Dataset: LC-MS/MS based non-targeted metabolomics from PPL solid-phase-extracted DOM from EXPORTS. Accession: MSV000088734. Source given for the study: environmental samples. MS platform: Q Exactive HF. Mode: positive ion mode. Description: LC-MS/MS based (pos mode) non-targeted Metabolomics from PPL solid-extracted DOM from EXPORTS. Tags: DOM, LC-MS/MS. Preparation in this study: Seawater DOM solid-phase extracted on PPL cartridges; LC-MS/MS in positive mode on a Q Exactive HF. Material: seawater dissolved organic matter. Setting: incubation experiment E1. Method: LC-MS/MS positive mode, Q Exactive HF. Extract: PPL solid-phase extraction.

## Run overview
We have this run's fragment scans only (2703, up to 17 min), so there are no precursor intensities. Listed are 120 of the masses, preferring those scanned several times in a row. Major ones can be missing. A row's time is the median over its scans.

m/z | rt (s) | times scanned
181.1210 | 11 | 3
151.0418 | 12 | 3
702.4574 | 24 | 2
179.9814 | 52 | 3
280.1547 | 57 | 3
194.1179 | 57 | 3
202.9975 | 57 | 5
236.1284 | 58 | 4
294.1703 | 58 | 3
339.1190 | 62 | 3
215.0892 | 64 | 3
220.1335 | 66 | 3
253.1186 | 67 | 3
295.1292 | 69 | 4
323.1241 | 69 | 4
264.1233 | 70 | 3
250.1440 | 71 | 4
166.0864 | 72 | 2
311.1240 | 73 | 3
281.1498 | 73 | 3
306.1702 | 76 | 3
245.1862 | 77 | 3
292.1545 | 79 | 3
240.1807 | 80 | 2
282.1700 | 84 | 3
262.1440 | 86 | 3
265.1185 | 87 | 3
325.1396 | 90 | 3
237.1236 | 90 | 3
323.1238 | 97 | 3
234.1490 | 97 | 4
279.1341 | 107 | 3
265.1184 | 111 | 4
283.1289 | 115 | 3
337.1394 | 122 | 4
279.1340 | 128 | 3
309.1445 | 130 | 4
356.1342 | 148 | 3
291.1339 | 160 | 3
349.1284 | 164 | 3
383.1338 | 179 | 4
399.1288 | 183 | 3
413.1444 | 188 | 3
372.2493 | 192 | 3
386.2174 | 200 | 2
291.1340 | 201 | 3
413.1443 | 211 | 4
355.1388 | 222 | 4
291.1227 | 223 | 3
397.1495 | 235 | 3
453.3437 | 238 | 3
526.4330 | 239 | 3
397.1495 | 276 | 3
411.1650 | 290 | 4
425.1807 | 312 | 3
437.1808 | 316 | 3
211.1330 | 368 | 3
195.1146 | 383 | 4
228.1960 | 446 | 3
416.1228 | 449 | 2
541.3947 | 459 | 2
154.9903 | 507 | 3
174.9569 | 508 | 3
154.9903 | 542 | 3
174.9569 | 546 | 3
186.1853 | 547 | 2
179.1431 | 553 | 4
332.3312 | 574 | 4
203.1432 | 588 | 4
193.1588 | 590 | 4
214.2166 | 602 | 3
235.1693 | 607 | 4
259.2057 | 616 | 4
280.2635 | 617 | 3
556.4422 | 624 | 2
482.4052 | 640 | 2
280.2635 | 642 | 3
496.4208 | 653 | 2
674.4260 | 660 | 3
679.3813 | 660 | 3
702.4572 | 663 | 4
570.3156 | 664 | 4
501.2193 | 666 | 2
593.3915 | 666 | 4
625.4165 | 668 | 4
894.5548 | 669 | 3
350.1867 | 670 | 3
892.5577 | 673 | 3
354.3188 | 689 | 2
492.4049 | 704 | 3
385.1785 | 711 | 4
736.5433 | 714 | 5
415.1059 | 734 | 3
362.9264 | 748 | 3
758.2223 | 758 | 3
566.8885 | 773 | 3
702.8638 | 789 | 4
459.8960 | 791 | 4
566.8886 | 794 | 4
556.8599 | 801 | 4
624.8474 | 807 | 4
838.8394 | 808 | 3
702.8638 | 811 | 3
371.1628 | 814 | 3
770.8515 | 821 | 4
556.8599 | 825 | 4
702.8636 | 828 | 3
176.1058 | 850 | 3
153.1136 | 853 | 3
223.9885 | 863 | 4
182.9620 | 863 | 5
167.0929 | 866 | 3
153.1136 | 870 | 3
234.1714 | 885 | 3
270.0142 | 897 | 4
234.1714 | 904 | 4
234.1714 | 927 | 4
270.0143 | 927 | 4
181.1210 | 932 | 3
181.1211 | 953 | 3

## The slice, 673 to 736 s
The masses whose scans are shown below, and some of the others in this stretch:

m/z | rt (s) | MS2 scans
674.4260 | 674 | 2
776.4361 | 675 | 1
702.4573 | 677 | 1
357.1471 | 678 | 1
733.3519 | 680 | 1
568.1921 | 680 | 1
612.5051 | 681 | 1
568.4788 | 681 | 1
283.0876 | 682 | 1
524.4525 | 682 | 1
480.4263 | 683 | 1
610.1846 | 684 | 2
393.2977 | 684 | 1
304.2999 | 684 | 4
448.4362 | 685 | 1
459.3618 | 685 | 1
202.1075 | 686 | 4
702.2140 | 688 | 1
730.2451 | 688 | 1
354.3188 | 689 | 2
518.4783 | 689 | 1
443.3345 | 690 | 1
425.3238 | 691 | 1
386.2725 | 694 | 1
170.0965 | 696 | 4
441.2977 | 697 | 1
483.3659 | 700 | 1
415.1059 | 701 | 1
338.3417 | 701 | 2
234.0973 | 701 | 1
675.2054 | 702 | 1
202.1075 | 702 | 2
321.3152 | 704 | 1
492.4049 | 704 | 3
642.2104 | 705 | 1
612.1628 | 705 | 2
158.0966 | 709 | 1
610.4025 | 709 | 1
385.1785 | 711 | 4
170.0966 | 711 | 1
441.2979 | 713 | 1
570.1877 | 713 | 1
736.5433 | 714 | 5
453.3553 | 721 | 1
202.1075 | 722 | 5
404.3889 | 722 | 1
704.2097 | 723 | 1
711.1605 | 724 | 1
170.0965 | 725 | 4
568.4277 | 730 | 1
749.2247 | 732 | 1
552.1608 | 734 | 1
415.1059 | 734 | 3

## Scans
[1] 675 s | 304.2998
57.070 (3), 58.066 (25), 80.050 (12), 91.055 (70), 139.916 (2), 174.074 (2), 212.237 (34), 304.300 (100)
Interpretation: [M]+ of C21H38N: Benzododecinium, CCCCCCCCCCCC[N+](C)(C)Cc1ccccc1, or an isomer much like it.
Fragment ions: 57.070 C4H9+ | 58.066 C3H8N+ | 80.050 C5H6N+ | 91.055 C7H7+ | 212.237 C14H30N+ | 304.300 C21H38N+ (precursor)

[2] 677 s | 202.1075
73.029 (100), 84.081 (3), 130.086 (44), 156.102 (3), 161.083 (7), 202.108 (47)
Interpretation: The ion is C9H16NO4+.
Fragment ions: 73.029 C3H5O2+ | 130.086 C6H12NO2+ | 202.108 C9H16NO4+ (precursor)

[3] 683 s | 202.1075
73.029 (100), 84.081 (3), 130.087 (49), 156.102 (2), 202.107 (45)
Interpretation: The ion is C9H16NO4+.
Fragment ions: 73.029 C3H5O2+ | 130.087 C6H12NO2+ | 202.107 C9H16NO4+ (precursor)

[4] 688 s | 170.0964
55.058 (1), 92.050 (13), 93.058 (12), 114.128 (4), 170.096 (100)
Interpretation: The ion is C12H12N+.
Fragment ions: 92.050 C6H6N+ | 93.058 C6H7N+• | 170.096 C12H12N+ (precursor)

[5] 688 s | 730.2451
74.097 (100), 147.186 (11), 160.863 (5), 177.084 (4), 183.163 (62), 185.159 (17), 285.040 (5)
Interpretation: By mass alone: 74.097 C4H12N+. Formula candidates: C25H50NO19P2+ 0.09.

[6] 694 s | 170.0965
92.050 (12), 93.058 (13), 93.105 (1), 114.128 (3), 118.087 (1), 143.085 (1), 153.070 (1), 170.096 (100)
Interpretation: The ion is C12H12N+.
Fragment ions: 92.050 C6H6N+ | 93.058 C6H7N+• | 143.085 C11H11+ | 153.070 C12H9+ | 170.096 C12H12N+ (precursor)

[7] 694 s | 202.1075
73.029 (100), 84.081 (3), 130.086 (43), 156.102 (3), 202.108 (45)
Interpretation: The ion is C9H16NO4+.
Fragment ions: 73.029 C3H5O2+ | 130.086 C6H12NO2+ | 202.108 C9H16NO4+ (precursor)

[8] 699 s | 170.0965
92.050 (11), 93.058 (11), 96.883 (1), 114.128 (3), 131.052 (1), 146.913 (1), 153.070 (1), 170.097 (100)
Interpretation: The ion is C12H12N+. Class: Benzene and substituted derivatives.
Fragment ions: 92.050 C6H6N+ | 93.058 C6H7N+• | 153.070 C12H9+ | 170.097 C12H12N+ (precursor)

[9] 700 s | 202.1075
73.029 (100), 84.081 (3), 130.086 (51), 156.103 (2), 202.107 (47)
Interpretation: The ion is C9H16NO4+.
Fragment ions: 73.029 C3H5O2+ | 130.086 C6H12NO2+ | 202.107 C9H16NO4+ (precursor)

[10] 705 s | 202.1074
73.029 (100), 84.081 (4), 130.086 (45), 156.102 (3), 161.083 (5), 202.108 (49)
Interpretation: The ion is C9H16NO4+. Class: Carboxylic acids and derivatives.
Fragment ions: 73.029 C3H5O2+ | 130.086 C6H12NO2+ | 202.108 C9H16NO4+ (precursor)

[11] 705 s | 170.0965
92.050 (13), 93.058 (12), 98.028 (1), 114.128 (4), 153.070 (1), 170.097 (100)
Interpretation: The ion is C12H12N+. Class: Benzene and substituted derivatives.
Fragment ions: 92.050 C6H6N+ | 93.058 C6H7N+• | 153.070 C12H9+ | 170.097 C12H12N+ (precursor)

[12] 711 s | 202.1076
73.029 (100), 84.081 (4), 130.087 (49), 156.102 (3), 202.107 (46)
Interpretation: The ion is C9H16NO4+.
Fragment ions: 73.029 C3H5O2+ | 130.087 C6H12NO2+ | 202.107 C9H16NO4+ (precursor)

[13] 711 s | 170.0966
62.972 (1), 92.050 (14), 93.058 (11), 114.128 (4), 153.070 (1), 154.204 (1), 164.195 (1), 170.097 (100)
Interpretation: The ion is C12H12N+.
Fragment ions: 92.050 C6H6N+ | 93.058 C6H7N+• | 153.070 C12H9+ | 170.097 C12H12N+ (precursor)

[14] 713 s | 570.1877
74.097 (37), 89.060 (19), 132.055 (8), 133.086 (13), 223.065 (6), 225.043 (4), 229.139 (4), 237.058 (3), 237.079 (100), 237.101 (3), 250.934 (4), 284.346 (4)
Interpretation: By mass alone: 133.086 C6H13O3+, 89.060 C4H9O2+, 74.097 C4H12N+.

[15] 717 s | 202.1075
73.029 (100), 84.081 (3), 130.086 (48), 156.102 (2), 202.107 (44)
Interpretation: The ion is C9H16NO4+.
Fragment ions: 73.029 C3H5O2+ | 130.086 C6H12NO2+ | 202.107 C9H16NO4+ (precursor)

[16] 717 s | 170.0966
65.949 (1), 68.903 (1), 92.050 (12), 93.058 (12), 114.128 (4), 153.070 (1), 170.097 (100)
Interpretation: The ion is C12H12N+.
Fragment ions: 92.050 C6H6N+ | 93.058 C6H7N+• | 153.070 C12H9+ | 170.097 C12H12N+ (precursor)

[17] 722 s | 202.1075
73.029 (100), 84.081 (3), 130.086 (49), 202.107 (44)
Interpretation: The ion is C9H16NO4+.
Fragment ions: 73.029 C3H5O2+ | 130.086 C6H12NO2+ | 202.107 C9H16NO4+ (precursor)

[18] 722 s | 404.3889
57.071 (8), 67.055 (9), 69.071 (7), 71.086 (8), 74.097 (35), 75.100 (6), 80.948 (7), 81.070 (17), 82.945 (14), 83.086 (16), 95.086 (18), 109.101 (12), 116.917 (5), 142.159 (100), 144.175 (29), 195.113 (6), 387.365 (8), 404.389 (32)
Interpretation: Likely formula C27H49NO ([M+H]+, ion C27H50NO+).
Fragment ions: 57.071 C4H9+ | 67.055 C5H7+ | 69.071 C5H9+ | 71.086 C5H11+ | 74.097 C4H12N+ | 81.070 C6H9+ | 83.086 C6H11+ | 95.086 C7H11+ | 109.101 C8H13+ | 142.159 C9H20N+ | 144.175 C9H22N+ | 404.389 C27H50NO+ (precursor)
Ranked candidates for C27H49NO [M+H]+: N-nonyloctadeca-9,12,15-trienamide, CCC=CCC=CCC=CCCCCCCCC(=O)NCCCCCCCCC, p=27% | amylamine-C22:3, CCC=CCC=CCC=CCCCCCCCCCCCC(=O)NCCCCC, p=4% | other, p=69%

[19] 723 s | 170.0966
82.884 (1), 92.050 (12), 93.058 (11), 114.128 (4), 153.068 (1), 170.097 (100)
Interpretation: The ion is C12H12N+.
Fragment ions: 92.050 C6H6N+ | 93.058 C6H7N+• | 170.097 C12H12N+ (precursor)

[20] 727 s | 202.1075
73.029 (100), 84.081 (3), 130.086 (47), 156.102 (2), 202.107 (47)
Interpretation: The ion is C9H16NO4+.
Fragment ions: 73.029 C3H5O2+ | 130.086 C6H12NO2+ | 202.107 C9H16NO4+ (precursor)

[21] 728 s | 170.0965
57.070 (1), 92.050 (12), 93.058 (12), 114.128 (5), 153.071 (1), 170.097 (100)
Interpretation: The ion is C12H12N+.
Fragment ions: 92.050 C6H6N+ | 93.058 C6H7N+• | 153.071 C12H9+ | 170.097 C12H12N+ (precursor)

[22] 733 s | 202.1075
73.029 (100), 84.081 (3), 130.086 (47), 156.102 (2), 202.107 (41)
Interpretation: The ion is C9H16NO4+.
Fragment ions: 73.029 C3H5O2+ | 130.086 C6H12NO2+ | 202.107 C9H16NO4+ (precursor)

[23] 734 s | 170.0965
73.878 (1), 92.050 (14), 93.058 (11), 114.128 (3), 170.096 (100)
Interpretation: The ion is C12H12N+.
Fragment ions: 92.050 C6H6N+ | 93.058 C6H7N+• | 170.096 C12H12N+ (precursor)

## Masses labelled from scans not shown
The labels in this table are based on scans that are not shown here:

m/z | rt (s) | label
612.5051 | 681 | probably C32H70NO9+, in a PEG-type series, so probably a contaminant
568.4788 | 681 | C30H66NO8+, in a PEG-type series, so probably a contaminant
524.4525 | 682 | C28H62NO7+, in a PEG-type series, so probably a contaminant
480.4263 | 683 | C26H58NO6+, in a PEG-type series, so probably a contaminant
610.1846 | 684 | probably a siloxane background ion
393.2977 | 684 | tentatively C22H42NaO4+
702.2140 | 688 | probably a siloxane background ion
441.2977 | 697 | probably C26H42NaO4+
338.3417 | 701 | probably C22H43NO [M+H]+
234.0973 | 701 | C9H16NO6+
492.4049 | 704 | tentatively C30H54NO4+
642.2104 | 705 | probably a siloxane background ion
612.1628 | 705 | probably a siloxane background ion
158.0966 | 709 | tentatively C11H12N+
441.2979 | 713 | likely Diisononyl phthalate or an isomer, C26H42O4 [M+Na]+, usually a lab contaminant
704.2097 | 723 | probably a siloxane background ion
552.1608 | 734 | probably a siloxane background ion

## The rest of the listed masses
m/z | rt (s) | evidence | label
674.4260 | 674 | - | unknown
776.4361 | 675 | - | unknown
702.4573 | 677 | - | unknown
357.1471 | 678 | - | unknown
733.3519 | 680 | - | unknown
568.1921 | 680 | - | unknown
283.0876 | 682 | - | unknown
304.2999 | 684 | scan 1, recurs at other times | Benzododecinium or an isomer, C21H38N [M]+, usually a lab contaminant (perhaps background, or a peak's tail)
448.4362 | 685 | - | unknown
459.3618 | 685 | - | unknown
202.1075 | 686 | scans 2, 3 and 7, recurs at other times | C9H16NO4+ (perhaps background, or a peak's tail)
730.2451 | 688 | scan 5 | unknown
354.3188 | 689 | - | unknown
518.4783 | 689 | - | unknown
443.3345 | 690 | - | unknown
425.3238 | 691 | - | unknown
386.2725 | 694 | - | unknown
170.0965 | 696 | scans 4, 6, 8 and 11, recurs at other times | C12H12N+ (perhaps background, or a peak's tail)
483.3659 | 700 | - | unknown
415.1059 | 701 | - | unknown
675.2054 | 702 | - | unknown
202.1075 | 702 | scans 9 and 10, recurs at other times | C9H16NO4+ (perhaps background, or a peak's tail)
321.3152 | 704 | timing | probably [M+H-NH3]+ of the molecule that gives 338.3417 (C22H43NO)
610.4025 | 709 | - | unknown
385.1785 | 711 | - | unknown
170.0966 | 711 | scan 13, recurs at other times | C12H12N+ (perhaps background, or a peak's tail)
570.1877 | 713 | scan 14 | unknown
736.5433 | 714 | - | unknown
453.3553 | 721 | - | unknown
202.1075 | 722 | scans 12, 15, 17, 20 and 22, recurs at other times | C9H16NO4+ (perhaps background, or a peak's tail)
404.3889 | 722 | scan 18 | probably C27H49NO [M+H]+
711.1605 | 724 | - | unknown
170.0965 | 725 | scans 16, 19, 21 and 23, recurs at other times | C12H12N+ (perhaps background, or a peak's tail)
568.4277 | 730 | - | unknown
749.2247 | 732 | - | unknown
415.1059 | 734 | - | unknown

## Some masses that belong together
- At 701 s, 2 masses probably come from one molecule, C22H43NO: 338.3417 [M+H]+ and 321.3152 [M+H-NH3]+.